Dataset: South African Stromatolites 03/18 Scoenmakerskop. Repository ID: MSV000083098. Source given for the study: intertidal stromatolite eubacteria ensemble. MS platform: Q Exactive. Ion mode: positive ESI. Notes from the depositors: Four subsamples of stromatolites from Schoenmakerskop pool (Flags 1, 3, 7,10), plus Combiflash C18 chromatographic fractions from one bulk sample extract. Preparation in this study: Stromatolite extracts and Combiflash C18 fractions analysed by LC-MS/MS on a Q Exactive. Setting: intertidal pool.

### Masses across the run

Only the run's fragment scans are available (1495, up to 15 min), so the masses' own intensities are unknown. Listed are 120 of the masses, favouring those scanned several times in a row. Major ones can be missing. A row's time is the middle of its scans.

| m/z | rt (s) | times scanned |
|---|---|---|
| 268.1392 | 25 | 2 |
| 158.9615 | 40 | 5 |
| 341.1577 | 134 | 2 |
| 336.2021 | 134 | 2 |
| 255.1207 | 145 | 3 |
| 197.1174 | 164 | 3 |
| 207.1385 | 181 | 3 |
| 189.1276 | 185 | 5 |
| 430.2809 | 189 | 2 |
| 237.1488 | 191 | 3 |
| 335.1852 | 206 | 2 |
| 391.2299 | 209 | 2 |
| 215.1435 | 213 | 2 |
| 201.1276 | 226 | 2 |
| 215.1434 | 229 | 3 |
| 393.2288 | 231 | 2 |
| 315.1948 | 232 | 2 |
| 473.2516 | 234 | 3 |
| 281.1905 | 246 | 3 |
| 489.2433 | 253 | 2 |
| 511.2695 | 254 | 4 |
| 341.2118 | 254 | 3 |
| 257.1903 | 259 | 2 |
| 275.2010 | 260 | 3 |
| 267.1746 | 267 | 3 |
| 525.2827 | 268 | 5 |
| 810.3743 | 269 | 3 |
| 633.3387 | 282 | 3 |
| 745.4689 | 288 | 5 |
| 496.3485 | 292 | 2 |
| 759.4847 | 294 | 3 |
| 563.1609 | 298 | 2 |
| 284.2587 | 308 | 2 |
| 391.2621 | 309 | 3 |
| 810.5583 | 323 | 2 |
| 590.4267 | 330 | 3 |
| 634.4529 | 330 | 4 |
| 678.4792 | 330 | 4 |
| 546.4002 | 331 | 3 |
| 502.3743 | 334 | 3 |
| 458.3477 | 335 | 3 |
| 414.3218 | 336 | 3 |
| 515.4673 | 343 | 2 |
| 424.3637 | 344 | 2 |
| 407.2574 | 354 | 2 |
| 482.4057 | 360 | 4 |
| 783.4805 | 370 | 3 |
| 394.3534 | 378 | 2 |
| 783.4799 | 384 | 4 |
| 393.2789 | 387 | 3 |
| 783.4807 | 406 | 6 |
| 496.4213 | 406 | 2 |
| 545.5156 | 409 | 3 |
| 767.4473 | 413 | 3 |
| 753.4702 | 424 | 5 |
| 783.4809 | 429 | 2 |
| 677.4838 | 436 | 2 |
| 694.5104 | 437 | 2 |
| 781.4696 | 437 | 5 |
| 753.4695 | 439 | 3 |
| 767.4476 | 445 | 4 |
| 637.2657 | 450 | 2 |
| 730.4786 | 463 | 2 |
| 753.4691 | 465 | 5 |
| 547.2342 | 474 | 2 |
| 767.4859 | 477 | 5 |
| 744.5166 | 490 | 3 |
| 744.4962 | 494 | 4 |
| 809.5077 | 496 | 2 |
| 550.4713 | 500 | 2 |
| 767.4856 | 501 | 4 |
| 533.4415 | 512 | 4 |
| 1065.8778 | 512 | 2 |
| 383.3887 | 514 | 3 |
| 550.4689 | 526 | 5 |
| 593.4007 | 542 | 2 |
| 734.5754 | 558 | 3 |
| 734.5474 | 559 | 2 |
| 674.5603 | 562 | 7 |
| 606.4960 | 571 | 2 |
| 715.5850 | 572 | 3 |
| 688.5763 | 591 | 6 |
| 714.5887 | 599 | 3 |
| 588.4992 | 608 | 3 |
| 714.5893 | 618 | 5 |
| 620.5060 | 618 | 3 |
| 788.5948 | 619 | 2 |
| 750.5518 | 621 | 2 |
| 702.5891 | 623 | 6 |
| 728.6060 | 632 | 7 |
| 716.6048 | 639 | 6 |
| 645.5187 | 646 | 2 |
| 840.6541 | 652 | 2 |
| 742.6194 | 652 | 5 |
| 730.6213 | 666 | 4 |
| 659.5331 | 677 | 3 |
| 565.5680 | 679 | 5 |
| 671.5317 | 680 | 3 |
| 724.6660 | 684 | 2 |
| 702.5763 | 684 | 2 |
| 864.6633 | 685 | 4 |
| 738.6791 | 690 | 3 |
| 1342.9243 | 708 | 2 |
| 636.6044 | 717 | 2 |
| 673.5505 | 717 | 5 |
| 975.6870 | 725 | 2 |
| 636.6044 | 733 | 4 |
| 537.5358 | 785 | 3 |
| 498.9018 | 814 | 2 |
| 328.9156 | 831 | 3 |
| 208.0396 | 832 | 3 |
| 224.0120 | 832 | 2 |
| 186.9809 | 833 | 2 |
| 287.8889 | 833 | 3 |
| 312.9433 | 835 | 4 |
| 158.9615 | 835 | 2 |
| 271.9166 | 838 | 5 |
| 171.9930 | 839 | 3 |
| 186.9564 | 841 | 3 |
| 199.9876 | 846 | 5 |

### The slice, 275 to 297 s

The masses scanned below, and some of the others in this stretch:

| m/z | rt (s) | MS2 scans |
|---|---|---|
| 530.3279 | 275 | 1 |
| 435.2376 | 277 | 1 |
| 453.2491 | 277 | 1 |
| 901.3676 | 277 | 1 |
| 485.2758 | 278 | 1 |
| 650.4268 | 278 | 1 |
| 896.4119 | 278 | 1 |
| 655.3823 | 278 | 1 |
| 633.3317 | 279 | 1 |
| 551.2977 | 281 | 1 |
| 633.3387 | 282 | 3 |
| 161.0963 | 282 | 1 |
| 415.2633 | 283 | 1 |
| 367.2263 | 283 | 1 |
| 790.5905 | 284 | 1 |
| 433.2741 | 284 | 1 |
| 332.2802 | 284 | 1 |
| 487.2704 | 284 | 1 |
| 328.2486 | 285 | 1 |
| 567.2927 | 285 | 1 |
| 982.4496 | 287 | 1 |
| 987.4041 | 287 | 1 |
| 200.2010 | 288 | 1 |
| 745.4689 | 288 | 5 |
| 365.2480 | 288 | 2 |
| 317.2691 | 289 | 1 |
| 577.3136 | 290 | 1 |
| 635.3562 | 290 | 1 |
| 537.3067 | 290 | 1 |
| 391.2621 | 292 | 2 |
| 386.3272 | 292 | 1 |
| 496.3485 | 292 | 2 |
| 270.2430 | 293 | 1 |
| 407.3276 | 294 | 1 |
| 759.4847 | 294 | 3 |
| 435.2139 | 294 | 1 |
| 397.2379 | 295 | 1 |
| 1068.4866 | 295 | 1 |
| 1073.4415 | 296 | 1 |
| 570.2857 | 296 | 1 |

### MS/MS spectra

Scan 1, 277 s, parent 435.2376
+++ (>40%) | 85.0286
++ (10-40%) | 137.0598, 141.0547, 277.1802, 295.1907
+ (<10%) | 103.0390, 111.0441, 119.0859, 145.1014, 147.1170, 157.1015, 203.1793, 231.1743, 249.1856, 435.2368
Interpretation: Ion formula probably C24H35O7+. This ion alone may not settle the call. (p = 0.79).
Peak formulas, by exact mass: 85.0286: C4H5O2+ | 137.0598: C8H9O2+ | 141.0547: C7H9O3+ | 145.1014: C11H13+ | 231.1743: C16H23O+ | 249.1856: C16H25O2+ | 277.1802: C17H25O3+ | 295.1907: C17H27O4+ | 435.2368: C24H35O7+ (precursor)

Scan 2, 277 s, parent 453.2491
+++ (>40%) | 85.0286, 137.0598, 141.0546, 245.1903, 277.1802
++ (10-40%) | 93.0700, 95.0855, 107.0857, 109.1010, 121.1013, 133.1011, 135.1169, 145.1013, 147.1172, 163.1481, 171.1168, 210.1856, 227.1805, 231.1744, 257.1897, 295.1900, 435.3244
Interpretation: Ion formula probably C24H37O8+. (p = 0.81).
Peak formulas, by exact mass: 85.0286: C4H5O2+ | 93.0700: C7H9+ | 95.0855: C7H11+ | 107.0857: C8H11+ | 109.1010: C8H13+ | 121.1013: C9H13+ | 133.1011: C10H13+ | 135.1169: C10H15+ | 137.0598: C8H9O2+ | 141.0546: C7H9O3+ | 145.1013: C11H13+ | 147.1172: C11H15+ | 163.1481: C12H19+ | 171.1168: C13H15+ | 227.1805: C17H23+ | 231.1744: C16H23O+ | 245.1903: C17H25O+ | 257.1897: C18H25O+ | 277.1802: C17H25O3+ | 295.1900: C17H27O4+

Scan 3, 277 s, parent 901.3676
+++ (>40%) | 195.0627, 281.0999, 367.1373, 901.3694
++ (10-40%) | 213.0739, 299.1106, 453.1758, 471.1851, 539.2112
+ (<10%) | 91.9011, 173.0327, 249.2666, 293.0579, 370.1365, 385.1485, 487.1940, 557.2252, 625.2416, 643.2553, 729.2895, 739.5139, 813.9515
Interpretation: Likely CC(O)CC(=O)OC(C)CC(=O)OC(C)CC(=O)OC(C)CC(=O)OC(C)CC(=O)OC(C)CC(=O)OC(C)CC(=O)OC(C)CC(=O)OC(C)CC(=O)OC(C)CC(=O)O (C40H62O21, [M+Na]+). (p = 0.76). Class: Carboxylic acids and derivatives.
Candidates for C40H62O21 [M+Na]+, with the chance of each: CC(O)CC(=O)OC(C)CC(=O)OC(C)CC(=O)OC(C)CC(=O)OC(C)CC(=O)OC(C)CC(=O)OC(C)CC(=O)OC(C)CC(=O)OC(C)CC(=O)OC(C)CC(=O)O (76%) | other (24%)
Peak formulas, by exact mass: 195.0627: C8H12NaO4+ | 213.0739: C8H14NaO5+ | 281.0999: C12H18NaO6+ | 299.1106: C12H20NaO7+ | 367.1373: C16H24NaO8+ | 453.1758: C22H29O10+ | 557.2252: C26H37O13+ | 643.2553: C28H44NaO15+ | 901.3694: C40H62NaO21+ (precursor)

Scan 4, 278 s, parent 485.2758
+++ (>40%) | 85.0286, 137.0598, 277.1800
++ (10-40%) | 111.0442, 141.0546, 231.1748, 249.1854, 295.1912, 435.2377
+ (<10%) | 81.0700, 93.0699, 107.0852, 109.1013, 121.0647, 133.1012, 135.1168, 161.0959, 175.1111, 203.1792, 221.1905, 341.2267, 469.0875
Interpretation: Ion formula probably C25H41O9+. This ion alone may not settle the call. (p = 0.78).
Peak formulas, by exact mass: 81.0700: C6H9+ | 85.0286: C4H5O2+ | 107.0852: C8H11+ | 109.1013: C8H13+ | 111.0442: C6H7O2+ | 133.1012: C10H13+ | 135.1168: C10H15+ | 137.0598: C8H9O2+ | 141.0546: C7H9O3+ | 161.0959: C11H13O+ | 175.1111: C12H15O+ | 203.1792: C15H23+ | 221.1905: C15H25O+ | 231.1748: C16H23O+ | 249.1854: C16H25O2+ | 277.1800: C17H25O3+ | 295.1912: C17H27O4+ | 435.2377: C24H35O7+

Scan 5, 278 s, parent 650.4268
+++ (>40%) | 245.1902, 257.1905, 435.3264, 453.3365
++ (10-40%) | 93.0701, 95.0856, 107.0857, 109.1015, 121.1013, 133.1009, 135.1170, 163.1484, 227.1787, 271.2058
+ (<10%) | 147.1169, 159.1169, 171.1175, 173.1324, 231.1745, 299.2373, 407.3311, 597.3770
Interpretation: Ion C36H60NO9+, likely [M+NH4]+ of C36H56O9; structure open. (p = 0.99).
Peak formulas, by exact mass: 93.0701: C7H9+ | 95.0856: C7H11+ | 107.0857: C8H11+ | 109.1015: C8H13+ | 121.1013: C9H13+ | 133.1009: C10H13+ | 135.1170: C10H15+ | 147.1169: C11H15+ | 159.1169: C12H15+ | 163.1484: C12H19+ | 171.1175: C13H15+ | 173.1324: C13H17+ | 227.1787: C17H23+ | 231.1745: C16H23O+ | 245.1902: C17H25O+ | 257.1905: C18H25O+ | 271.2058: C19H27O+ | 299.2373: C21H31O+ | 407.3311: C29H43O+ | 453.3365: C30H45O3+ | 597.3770: C36H53O7+ (2 H2O + NH3 lost)

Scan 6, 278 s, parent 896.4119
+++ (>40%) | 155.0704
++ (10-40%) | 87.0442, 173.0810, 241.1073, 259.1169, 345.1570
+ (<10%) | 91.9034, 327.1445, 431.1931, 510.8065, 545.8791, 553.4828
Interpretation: Appears at about the same time as scan 3, and together they fit one molecule, C40H62O21, as [M+Na]+ there and [M+NH4]+ here. Tentatively CC(O)CC(=O)OC(C)CC(=O)OC(C)CC(=O)OC(C)CC(=O)OC(C)CC(=O)OC(C)CC(=O)OC(C)CC(=O)OC(C)CC(=O)OC(C)CC(=O)OC(C)CC(=O)O or a related isomer (C40H62O21, [M+NH4]+). (p = 0.52). Class: Carboxylic acids and derivatives.
Candidates for C40H62O21 [M+NH4]+, with the chance of each: CC(O)CC(=O)OC(C)CC(=O)OC(C)CC(=O)OC(C)CC(=O)OC(C)CC(=O)OC(C)CC(=O)OC(C)CC(=O)OC(C)CC(=O)OC(C)CC(=O)OC(C)CC(=O)O (41%) | other (59%)
Peak formulas, by exact mass: 87.0442: C4H7O2+ | 155.0704: C8H11O3+ | 173.0810: C8H13O4+ | 241.1073: C12H17O5+ | 259.1169: C12H19O6+ | 327.1445: C16H23O7+ | 345.1570: C19H23NO5+• | 431.1931: C20H31O10+

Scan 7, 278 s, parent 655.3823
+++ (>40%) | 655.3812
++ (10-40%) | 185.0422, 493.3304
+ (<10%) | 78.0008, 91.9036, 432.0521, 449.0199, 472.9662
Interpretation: Comes out with scan 5, and the two masses fit one molecule, C36H56O9, as [M+NH4]+ there and [M+Na]+ here. So this ion is probably C36H56NaO9+.
Peak formulas, by exact mass: 185.0422: C6H10NaO5+ | 493.3304: C30H46NaO4+ | 655.3812: C36H56NaO9+ (precursor)

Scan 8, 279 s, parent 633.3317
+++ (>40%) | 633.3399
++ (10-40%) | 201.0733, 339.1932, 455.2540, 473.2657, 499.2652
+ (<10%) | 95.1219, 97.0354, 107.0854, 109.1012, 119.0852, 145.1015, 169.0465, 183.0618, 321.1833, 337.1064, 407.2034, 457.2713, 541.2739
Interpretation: Small ions: 145.1015 C11H13+, 119.0852 C9H11+, 109.1012 C8H13+, 107.0854 C8H11+.

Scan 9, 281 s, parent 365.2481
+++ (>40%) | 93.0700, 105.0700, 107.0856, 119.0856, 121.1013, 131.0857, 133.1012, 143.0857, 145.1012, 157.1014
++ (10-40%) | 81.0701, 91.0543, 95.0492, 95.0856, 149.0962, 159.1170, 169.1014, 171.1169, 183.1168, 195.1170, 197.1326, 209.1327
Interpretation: Composition C25H33O2+; not identified further. (p = 1.00).
Peak formulas, by exact mass: 81.0701: C6H9+ | 91.0543: C7H7+ | 93.0700: C7H9+ | 95.0492: C6H7O+ | 95.0856: C7H11+ | 105.0700: C8H9+ | 107.0856: C8H11+ | 119.0856: C9H11+ | 121.1013: C9H13+ | 131.0857: C10H11+ | 133.1012: C10H13+ | 143.0857: C11H11+ | 145.1012: C11H13+ | 149.0962: C10H13O+ | 157.1014: C12H13+ | 159.1170: C12H15+ | 169.1014: C13H13+ | 171.1169: C13H15+ | 183.1168: C14H15+ | 195.1170: C15H15+ | 197.1326: C15H17+ | 209.1327: C16H17+

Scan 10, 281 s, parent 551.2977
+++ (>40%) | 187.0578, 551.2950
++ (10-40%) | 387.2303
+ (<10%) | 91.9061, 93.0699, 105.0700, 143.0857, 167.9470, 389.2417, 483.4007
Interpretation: Small ions: 143.0857 C11H11+, 105.0700 C8H9+, 93.0699 C7H9+.

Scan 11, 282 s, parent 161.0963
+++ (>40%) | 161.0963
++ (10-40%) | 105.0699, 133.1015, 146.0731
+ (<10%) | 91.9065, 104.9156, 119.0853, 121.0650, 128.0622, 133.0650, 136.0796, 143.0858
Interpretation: Composition C11H13O+; not identified further. (p = 1.00).
Peak formulas, by exact mass: 105.0699: C8H9+ (C3H4O lost) | 119.0853: C9H11+ (C2H2O lost) | 121.0650: C8H9O+ (C3H4 lost) | 128.0622: C10H8+• | 133.0650: C9H9O+ (C2H4 lost) | 133.1015: C10H13+ (CO lost) | 143.0858: C11H11+ (H2O lost) | 146.0731: C10H10O+• | 161.0963: C11H13O+ (precursor)

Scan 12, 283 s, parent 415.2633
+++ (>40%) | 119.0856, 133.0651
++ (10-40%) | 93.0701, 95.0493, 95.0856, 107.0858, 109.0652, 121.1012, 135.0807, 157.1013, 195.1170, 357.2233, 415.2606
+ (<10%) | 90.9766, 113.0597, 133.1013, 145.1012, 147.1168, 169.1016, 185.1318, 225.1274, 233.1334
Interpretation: Ion formula probably C29H35O2+. (p = 0.69).
Peak formulas, by exact mass: 93.0701: C7H9+ | 95.0493: C6H7O+ | 95.0856: C7H11+ | 107.0858: C8H11+ | 109.0652: C7H9O+ | 113.0597: C6H9O2+ | 119.0856: C9H11+ | 121.1012: C9H13+ | 133.0651: C9H9O+ | 133.1013: C10H13+ | 135.0807: C9H11O+ | 145.1012: C11H13+ | 147.1168: C11H15+ | 157.1013: C12H13+ | 169.1016: C13H13+ | 185.1318: C14H17+ | 195.1170: C15H15+ | 225.1274: C16H17O+ | 233.1334: C18H17+ | 415.2606: C29H35O2+ (precursor)

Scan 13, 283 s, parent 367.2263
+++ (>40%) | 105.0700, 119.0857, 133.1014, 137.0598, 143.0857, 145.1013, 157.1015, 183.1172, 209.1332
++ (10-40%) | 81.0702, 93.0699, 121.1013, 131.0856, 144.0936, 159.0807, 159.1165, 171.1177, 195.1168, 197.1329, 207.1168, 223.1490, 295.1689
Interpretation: Composition C24H31O3+; not identified further. (p = 1.00).
Peak formulas, by exact mass: 81.0702: C6H9+ | 93.0699: C7H9+ | 105.0700: C8H9+ | 119.0857: C9H11+ | 121.1013: C9H13+ | 131.0856: C10H11+ | 133.1014: C10H13+ | 137.0598: C8H9O2+ | 143.0857: C11H11+ | 144.0936: C11H12+• | 145.1013: C11H13+ | 157.1015: C12H13+ | 159.0807: C11H11O+ | 159.1165: C12H15+ | 171.1177: C13H15+ | 183.1172: C14H15+ | 195.1168: C15H15+ | 197.1329: C15H17+ | 207.1168: C16H15+ | 209.1332: C16H17+ | 223.1490: C17H19+ | 295.1689: C20H23O2+ (C4H8O lost)

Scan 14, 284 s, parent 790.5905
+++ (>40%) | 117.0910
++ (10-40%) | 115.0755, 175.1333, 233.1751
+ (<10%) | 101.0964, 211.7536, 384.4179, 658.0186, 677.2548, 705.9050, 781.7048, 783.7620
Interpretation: Likely CC(O)COC(C)COC(C)COC(C)COC(C)COC(C)COC(C)COC(C)COC(C)COC(C)COC(C)COC(C)COC(C)CO (C39H80O14, [M+NH4]+). (p = 0.74). Class: Organooxygen compounds.
Candidates for C39H80O14 [M+NH4]+, with the chance of each: CC(O)COC(C)COC(C)COC(C)COC(C)COC(C)COC(C)COC(C)COC(C)COC(C)COC(C)COC(C)COC(C)CO (74%) | other (26%)
Peak formulas, by exact mass: 101.0964: C6H13O+ | 115.0755: C6H11O2+ | 117.0910: C6H13O2+ | 175.1333: C9H19O3+ | 233.1751: C12H25O4+

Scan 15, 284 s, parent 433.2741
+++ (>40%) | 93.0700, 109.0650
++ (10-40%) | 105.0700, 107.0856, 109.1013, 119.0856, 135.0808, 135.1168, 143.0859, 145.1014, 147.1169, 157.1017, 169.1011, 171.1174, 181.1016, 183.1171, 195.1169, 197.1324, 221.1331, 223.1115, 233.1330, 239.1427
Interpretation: Ion formula probably C29H37O3+. (p = 0.51).
Peak formulas, by exact mass: 93.0700: C7H9+ | 105.0700: C8H9+ | 107.0856: C8H11+ | 109.0650: C7H9O+ | 109.1013: C8H13+ | 119.0856: C9H11+ | 135.0808: C9H11O+ | 135.1168: C10H15+ | 143.0859: C11H11+ | 145.1014: C11H13+ | 147.1169: C11H15+ | 157.1017: C12H13+ | 169.1011: C13H13+ | 171.1174: C13H15+ | 181.1016: C14H13+ | 183.1171: C14H15+ | 195.1169: C15H15+ | 197.1324: C15H17+ | 221.1331: C17H17+ | 223.1115: C16H15O+ | 233.1330: C18H17+ | 239.1427: C17H19O+

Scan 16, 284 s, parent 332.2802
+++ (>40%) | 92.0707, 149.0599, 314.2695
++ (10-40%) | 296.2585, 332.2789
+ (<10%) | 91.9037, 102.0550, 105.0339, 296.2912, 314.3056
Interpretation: Ion C18H38NO4+, likely [M+H]+ of C18H37NO4; structure open. (p = 0.84).
Peak formulas, by exact mass: 92.0707: C3H10NO2+ | 102.0550: C4H8NO2+ | 105.0339: C7H5O+ | 296.2585: C18H34NO2+ (2 H2O lost) | 314.2695: C18H36NO3+ (H2O lost) | 332.2789: C18H38NO4+ (precursor)

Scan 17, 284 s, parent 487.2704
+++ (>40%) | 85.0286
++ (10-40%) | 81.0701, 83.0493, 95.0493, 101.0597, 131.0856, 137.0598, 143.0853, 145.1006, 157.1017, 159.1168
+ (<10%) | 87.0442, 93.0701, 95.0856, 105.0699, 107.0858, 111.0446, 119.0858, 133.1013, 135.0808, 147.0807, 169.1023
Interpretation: Ion formula probably C28H39O7+. (p = 0.83).
Peak formulas, by exact mass: 81.0701: C6H9+ | 83.0493: C5H7O+ | 85.0286: C4H5O2+ | 87.0442: C4H7O2+ | 93.0701: C7H9+ | 95.0493: C6H7O+ | 95.0856: C7H11+ | 101.0597: C5H9O2+ | 105.0699: C8H9+ | 107.0858: C8H11+ | 111.0446: C6H7O2+ | 119.0858: C9H11+ | 131.0856: C10H11+ | 133.1013: C10H13+ | 135.0808: C9H11O+ | 137.0598: C8H9O2+ | 143.0853: C11H11+ | 145.1006: C11H13+ | 147.0807: C10H11O+ | 157.1017: C12H13+ | 159.1168: C12H15+ | 169.1023: C13H13+

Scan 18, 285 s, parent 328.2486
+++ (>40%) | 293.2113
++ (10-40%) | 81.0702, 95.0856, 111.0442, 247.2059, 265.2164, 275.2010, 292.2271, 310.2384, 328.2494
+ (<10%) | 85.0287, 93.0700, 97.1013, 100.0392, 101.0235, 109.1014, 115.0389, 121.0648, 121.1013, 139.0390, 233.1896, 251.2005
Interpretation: Composition C18H34NO4+; not identified further. (p = 1.00).
Peak formulas, by exact mass: 81.0702: C6H9+ | 85.0287: C4H5O2+ | 93.0700: C7H9+ | 95.0856: C7H11+ | 97.1013: C7H13+ | 100.0392: C4H6NO2+ | 101.0235: C4H5O3+ | 109.1014: C8H13+ | 111.0442: C6H7O2+ | 115.0389: C5H7O3+ | 121.0648: C8H9O+ | 121.1013: C9H13+ | 139.0390: C7H7O3+ | 233.1896: C16H25O+ | 247.2059: C17H27O+ | 251.2005: C16H27O2+ (C2H7NO2 lost) | 265.2164: C17H29O2+ (CH5NO2 lost) | 275.2010: C18H27O2+ (2 H2O + NH3 lost) | 292.2271: C18H30NO2+ (2 H2O lost) | 293.2113: C18H29O3+ (H2O + NH3 lost) | 310.2384: C18H32NO3+ (H2O lost) | 328.2494: C18H34NO4+ (precursor)

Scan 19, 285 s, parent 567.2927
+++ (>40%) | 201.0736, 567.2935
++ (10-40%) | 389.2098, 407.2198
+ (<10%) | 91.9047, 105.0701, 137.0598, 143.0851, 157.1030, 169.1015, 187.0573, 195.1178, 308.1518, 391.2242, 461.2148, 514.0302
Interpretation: [M+Na]+ of C31H44O8; probably Meproscillarin, COC1C(C)OC(OC2C=C3CCC4C(CCC5(C)C(c6ccc(=O)oc6)CCC45O)C3(C)CC2)C(O)C1O or a near isomer. (p = 0.75). Class: Steroids and steroid derivatives.
Peak formulas, by exact mass: 137.0598: C8H9O2+ | 187.0573: C6H12NaO5+ | 201.0736: C7H14NaO5+ | 389.2098: C24H30NaO3+ | 391.2242: C24H32NaO3+ | 407.2198: C24H32NaO4+ | 461.2148: C23H34NaO8+ | 567.2935: C31H44NaO8+ (precursor)

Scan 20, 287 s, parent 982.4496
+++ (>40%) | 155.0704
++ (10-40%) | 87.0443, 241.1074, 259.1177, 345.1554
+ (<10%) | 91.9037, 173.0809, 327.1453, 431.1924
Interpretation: Ion C44H72NO23+, likely [M+NH4]+ of C44H68O23; structure open. (p = 0.86).
Candidates for C44H68O23 [M+NH4]+, with the chance of each: CC(O)CC(=O)OC(C)CC(=O)OC(C)CC(=O)OC(C)CC(=O)OC(C)CC(=O)OC(C)CC(=O)OC(C)CC(=O)OC(C)CC(=O)OC(C)CC(=O)OC(C)CC(=O)OC(C)CC(=O)O (in silico) (20%) | other (80%)
Peak formulas, by exact mass: 87.0443: C4H7O2+ | 155.0704: C8H11O3+ | 173.0809: C8H13O4+ | 241.1074: C12H17O5+ | 259.1177: C12H19O6+ | 327.1453: C16H23O7+ | 345.1554: C16H25O8+ | 431.1924: C20H31O10+

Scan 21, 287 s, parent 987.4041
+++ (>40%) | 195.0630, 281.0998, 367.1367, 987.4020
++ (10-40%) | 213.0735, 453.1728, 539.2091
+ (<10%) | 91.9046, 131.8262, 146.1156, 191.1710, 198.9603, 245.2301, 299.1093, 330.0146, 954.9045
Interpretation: Elutes with scan 20, and together they fit one molecule, C44H68O23, as [M+NH4]+ there and [M+Na]+ here. The ion is then C44H68NaO23+.
Candidates for C44H68O23 [M+Na]+, with the chance of each: CC(O)CC(=O)OC(C)CC(=O)OC(C)CC(=O)OC(C)CC(=O)OC(C)CC(=O)OC(C)CC(=O)OC(C)CC(=O)OC(C)CC(=O)OC(C)CC(=O)OC(C)CC(=O)OC(C)CC(=O)O (in silico) (22%) | other (78%)
Peak formulas, by exact mass: 195.0630: C8H12NaO4+ | 213.0735: C8H14NaO5+ | 281.0998: C12H18NaO6+ | 299.1093: C12H20NaO7+ | 367.1367: C16H24NaO8+ | 453.1728: C20H30NaO10+ | 987.4020: C44H68NaO23+ (precursor)

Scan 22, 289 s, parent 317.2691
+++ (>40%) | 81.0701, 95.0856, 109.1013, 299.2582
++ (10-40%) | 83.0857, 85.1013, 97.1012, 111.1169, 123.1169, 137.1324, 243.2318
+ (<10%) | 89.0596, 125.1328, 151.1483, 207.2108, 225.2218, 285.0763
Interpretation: [M+H]+ of MG 15:0, C18H36O4. (p = 0.97).
Peak formulas, by exact mass: 81.0701: C6H9+ | 83.0857: C6H11+ | 85.1013: C6H13+ | 95.0856: C7H11+ | 97.1012: C7H13+ | 109.1013: C8H13+ | 111.1169: C8H15+ | 123.1169: C9H15+ | 125.1328: C9H17+ | 137.1324: C10H17+ | 151.1483: C11H19+ | 207.2108: C15H27+ | 225.2218: C15H29O+ (C3H8O3 lost) | 243.2318: C15H31O2+ (C3H6O2 lost) | 299.2582: C18H35O3+ (H2O lost)

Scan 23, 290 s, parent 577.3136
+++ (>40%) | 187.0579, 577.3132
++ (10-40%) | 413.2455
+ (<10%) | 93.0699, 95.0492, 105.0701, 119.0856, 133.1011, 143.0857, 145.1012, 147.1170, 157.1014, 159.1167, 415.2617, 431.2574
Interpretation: Ion C33H46NaO7+, likely [M+Na]+ of C33H46O7; structure open. (p = 0.98).
Peak formulas, by exact mass: 105.0701: C8H9+ | 119.0856: C9H11+ | 145.1012: C11H13+ | 157.1014: C12H13+ | 187.0579: C6H12NaO5+ | 413.2455: C27H34NaO2+ | 415.2617: C27H36NaO2+ | 577.3132: C33H46NaO7+ (precursor)

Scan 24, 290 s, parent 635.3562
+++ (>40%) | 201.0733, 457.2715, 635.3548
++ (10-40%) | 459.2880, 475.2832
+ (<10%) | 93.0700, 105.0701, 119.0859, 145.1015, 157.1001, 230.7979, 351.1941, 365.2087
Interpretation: Ion formula probably C36H52NaO8+. (p = 0.58).
Candidates for C36H52O8 [M+Na]+, with the chance of each: CC1=CCC2CC(CC3(O2)OC(C(C)=CC(C)C)C(C)CC3O)OC(=O)C2C=C(C)C(O)C3OCC(=CC=CC(C)C1)C23O (17%) | other (83%)
Peak formulas, by exact mass: 93.0700: C7H9+ | 105.0701: C8H9+ | 119.0859: C9H11+ | 145.1015: C11H13+ | 201.0733: C7H14NaO5+ | 351.1941: C21H28NaO3+ | 365.2087: C22H30NaO3+ | 457.2715: C29H38NaO3+ | 635.3548: C36H52NaO8+ (precursor)

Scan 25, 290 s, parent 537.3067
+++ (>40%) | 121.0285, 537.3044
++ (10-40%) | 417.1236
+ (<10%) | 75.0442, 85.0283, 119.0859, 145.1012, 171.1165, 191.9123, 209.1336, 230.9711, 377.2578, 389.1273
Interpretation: Small ions: 171.1165 C13H15+, 145.1012 C11H13+, 119.0859 C9H11+, 85.0283 C4H5O2+, 75.0442 C3H7O2+.

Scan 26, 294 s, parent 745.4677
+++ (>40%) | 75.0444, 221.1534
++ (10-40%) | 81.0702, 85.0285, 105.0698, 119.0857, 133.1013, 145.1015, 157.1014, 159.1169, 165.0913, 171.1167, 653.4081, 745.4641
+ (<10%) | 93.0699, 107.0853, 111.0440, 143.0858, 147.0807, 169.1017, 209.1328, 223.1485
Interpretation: Ion formula probably C46H65O8+. (p = 0.59).
Peak formulas, by exact mass: 75.0444: C3H7O2+ | 81.0702: C6H9+ | 85.0285: C4H5O2+ | 93.0699: C7H9+ | 105.0698: C8H9+ | 107.0853: C8H11+ | 111.0440: C6H7O2+ | 119.0857: C9H11+ | 133.1013: C10H13+ | 143.0858: C11H11+ | 145.1015: C11H13+ | 147.0807: C10H11O+ | 157.1014: C12H13+ | 159.1169: C12H15+ | 165.0913: C10H13O2+ | 169.1017: C13H13+ | 171.1167: C13H15+ | 209.1328: C16H17+ | 221.1534: C14H21O2+ | 223.1485: C17H19+ | 745.4641: C46H65O8+ (precursor)

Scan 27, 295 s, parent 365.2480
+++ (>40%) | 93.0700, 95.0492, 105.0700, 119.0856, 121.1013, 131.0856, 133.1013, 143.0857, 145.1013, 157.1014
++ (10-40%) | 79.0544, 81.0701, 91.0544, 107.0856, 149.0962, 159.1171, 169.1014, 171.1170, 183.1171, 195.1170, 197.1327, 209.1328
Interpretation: Composition C25H33O2+; not identified further. (p = 1.00).
Peak formulas, by exact mass: 79.0544: C6H7+ | 81.0701: C6H9+ | 91.0544: C7H7+ | 93.0700: C7H9+ | 95.0492: C6H7O+ | 105.0700: C8H9+ | 107.0856: C8H11+ | 119.0856: C9H11+ | 121.1013: C9H13+ | 131.0856: C10H11+ | 133.1013: C10H13+ | 143.0857: C11H11+ | 145.1013: C11H13+ | 149.0962: C10H13O+ | 157.1014: C12H13+ | 159.1171: C12H15+ | 169.1014: C13H13+ | 171.1170: C13H15+ | 183.1171: C14H15+ | 195.1170: C15H15+ | 197.1327: C15H17+ | 209.1328: C16H17+

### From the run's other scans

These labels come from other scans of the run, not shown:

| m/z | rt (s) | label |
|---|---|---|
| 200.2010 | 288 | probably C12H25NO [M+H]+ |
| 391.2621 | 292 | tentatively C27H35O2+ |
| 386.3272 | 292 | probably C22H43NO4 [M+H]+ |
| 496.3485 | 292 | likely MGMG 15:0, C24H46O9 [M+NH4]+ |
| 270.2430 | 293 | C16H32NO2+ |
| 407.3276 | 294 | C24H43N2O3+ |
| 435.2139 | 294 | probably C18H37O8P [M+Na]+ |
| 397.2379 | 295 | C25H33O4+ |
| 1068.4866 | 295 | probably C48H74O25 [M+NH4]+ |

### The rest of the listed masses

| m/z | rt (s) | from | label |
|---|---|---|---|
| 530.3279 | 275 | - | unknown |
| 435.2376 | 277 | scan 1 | tentatively C24H35O7+ |
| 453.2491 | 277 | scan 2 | tentatively C24H37O8+ |
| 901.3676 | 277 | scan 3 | likely CC(O)CC(=O)OC(C)CC(=O)OC(C)CC(=O)OC(C)CC(=O)OC(C)CC(=O)OC(C)CC(=O)OC(C)CC(=O)OC(C)CC(=O)OC(C)CC(=O)OC(C)CC(=O)O, C40H62O21 [M+Na]+ |
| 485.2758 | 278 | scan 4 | tentatively C25H41O9+ |
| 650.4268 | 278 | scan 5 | probably C36H56O9 [M+NH4]+ |
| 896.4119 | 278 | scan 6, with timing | probably [M+NH4]+ of the molecule that gives 901.3676 (C40H62O21) |
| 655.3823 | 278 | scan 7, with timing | probably [M+Na]+ of the molecule that gives 650.4268 (C36H56O9) |
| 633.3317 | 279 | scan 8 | unknown |
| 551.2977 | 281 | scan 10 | unknown |
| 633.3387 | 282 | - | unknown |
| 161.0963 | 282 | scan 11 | C11H13O+ |
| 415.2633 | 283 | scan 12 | tentatively C29H35O2+ |
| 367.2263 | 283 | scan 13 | C24H31O3+ |
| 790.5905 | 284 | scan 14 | likely CC(O)COC(C)COC(C)COC(C)COC(C)COC(C)COC(C)COC(C)COC(C)COC(C)COC(C)COC(C)COC(C)CO, C39H80O14 [M+NH4]+, usually a lab contaminant |
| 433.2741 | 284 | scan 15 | tentatively C29H37O3+ |
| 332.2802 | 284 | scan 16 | probably C18H37NO4 [M+H]+ |
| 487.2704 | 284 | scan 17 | tentatively C28H39O7+ |
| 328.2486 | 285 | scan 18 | C18H34NO4+ |
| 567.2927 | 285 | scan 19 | likely Meproscillarin or an isomer, C31H44O8 [M+Na]+ |
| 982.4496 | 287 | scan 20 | probably C44H68O23 [M+NH4]+ |
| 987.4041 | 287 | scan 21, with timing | probably [M+Na]+ of the molecule that gives 982.4496 (C44H68O23) |
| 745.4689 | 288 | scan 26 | tentatively C46H65O8+ |
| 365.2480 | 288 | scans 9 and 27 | C25H33O2+ |
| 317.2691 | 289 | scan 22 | MG 15:0, C18H36O4 [M+H]+ |
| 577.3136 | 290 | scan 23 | probably C33H46O7 [M+Na]+ |
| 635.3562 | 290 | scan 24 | tentatively C36H52NaO8+ |
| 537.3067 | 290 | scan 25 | unknown |
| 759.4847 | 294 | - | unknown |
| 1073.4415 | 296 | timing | probably [M+Na]+ of the molecule that gives 1068.4866 (C48H74O25) |
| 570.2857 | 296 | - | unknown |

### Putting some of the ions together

- At 277 s, 2 masses probably come from one molecule, likely CC(O)CC(=O)OC(C)CC(=O)OC(C)CC(=O)OC(C)CC(=O)OC(C)CC(=O)OC(C)CC(=O)OC(C)CC(=O)OC(C)CC(=O)OC(C)CC(=O)OC(C)CC(=O)O (C40H62O21): 901.3676 [M+Na]+ and 896.4119 [M+NH4]+.
- At 278 s, 2 masses probably come from one molecule, C36H56O9: 650.4268 [M+NH4]+ and 655.3823 [M+Na]+.
- At 287 s, 2 masses probably come from one molecule, C44H68O23: 982.4496 [M+NH4]+ and 987.4041 [M+Na]+.
- At 295 s, 2 masses probably come from one molecule, C48H74O25: 1068.4866 [M+NH4]+ and 1073.4415 [M+Na]+.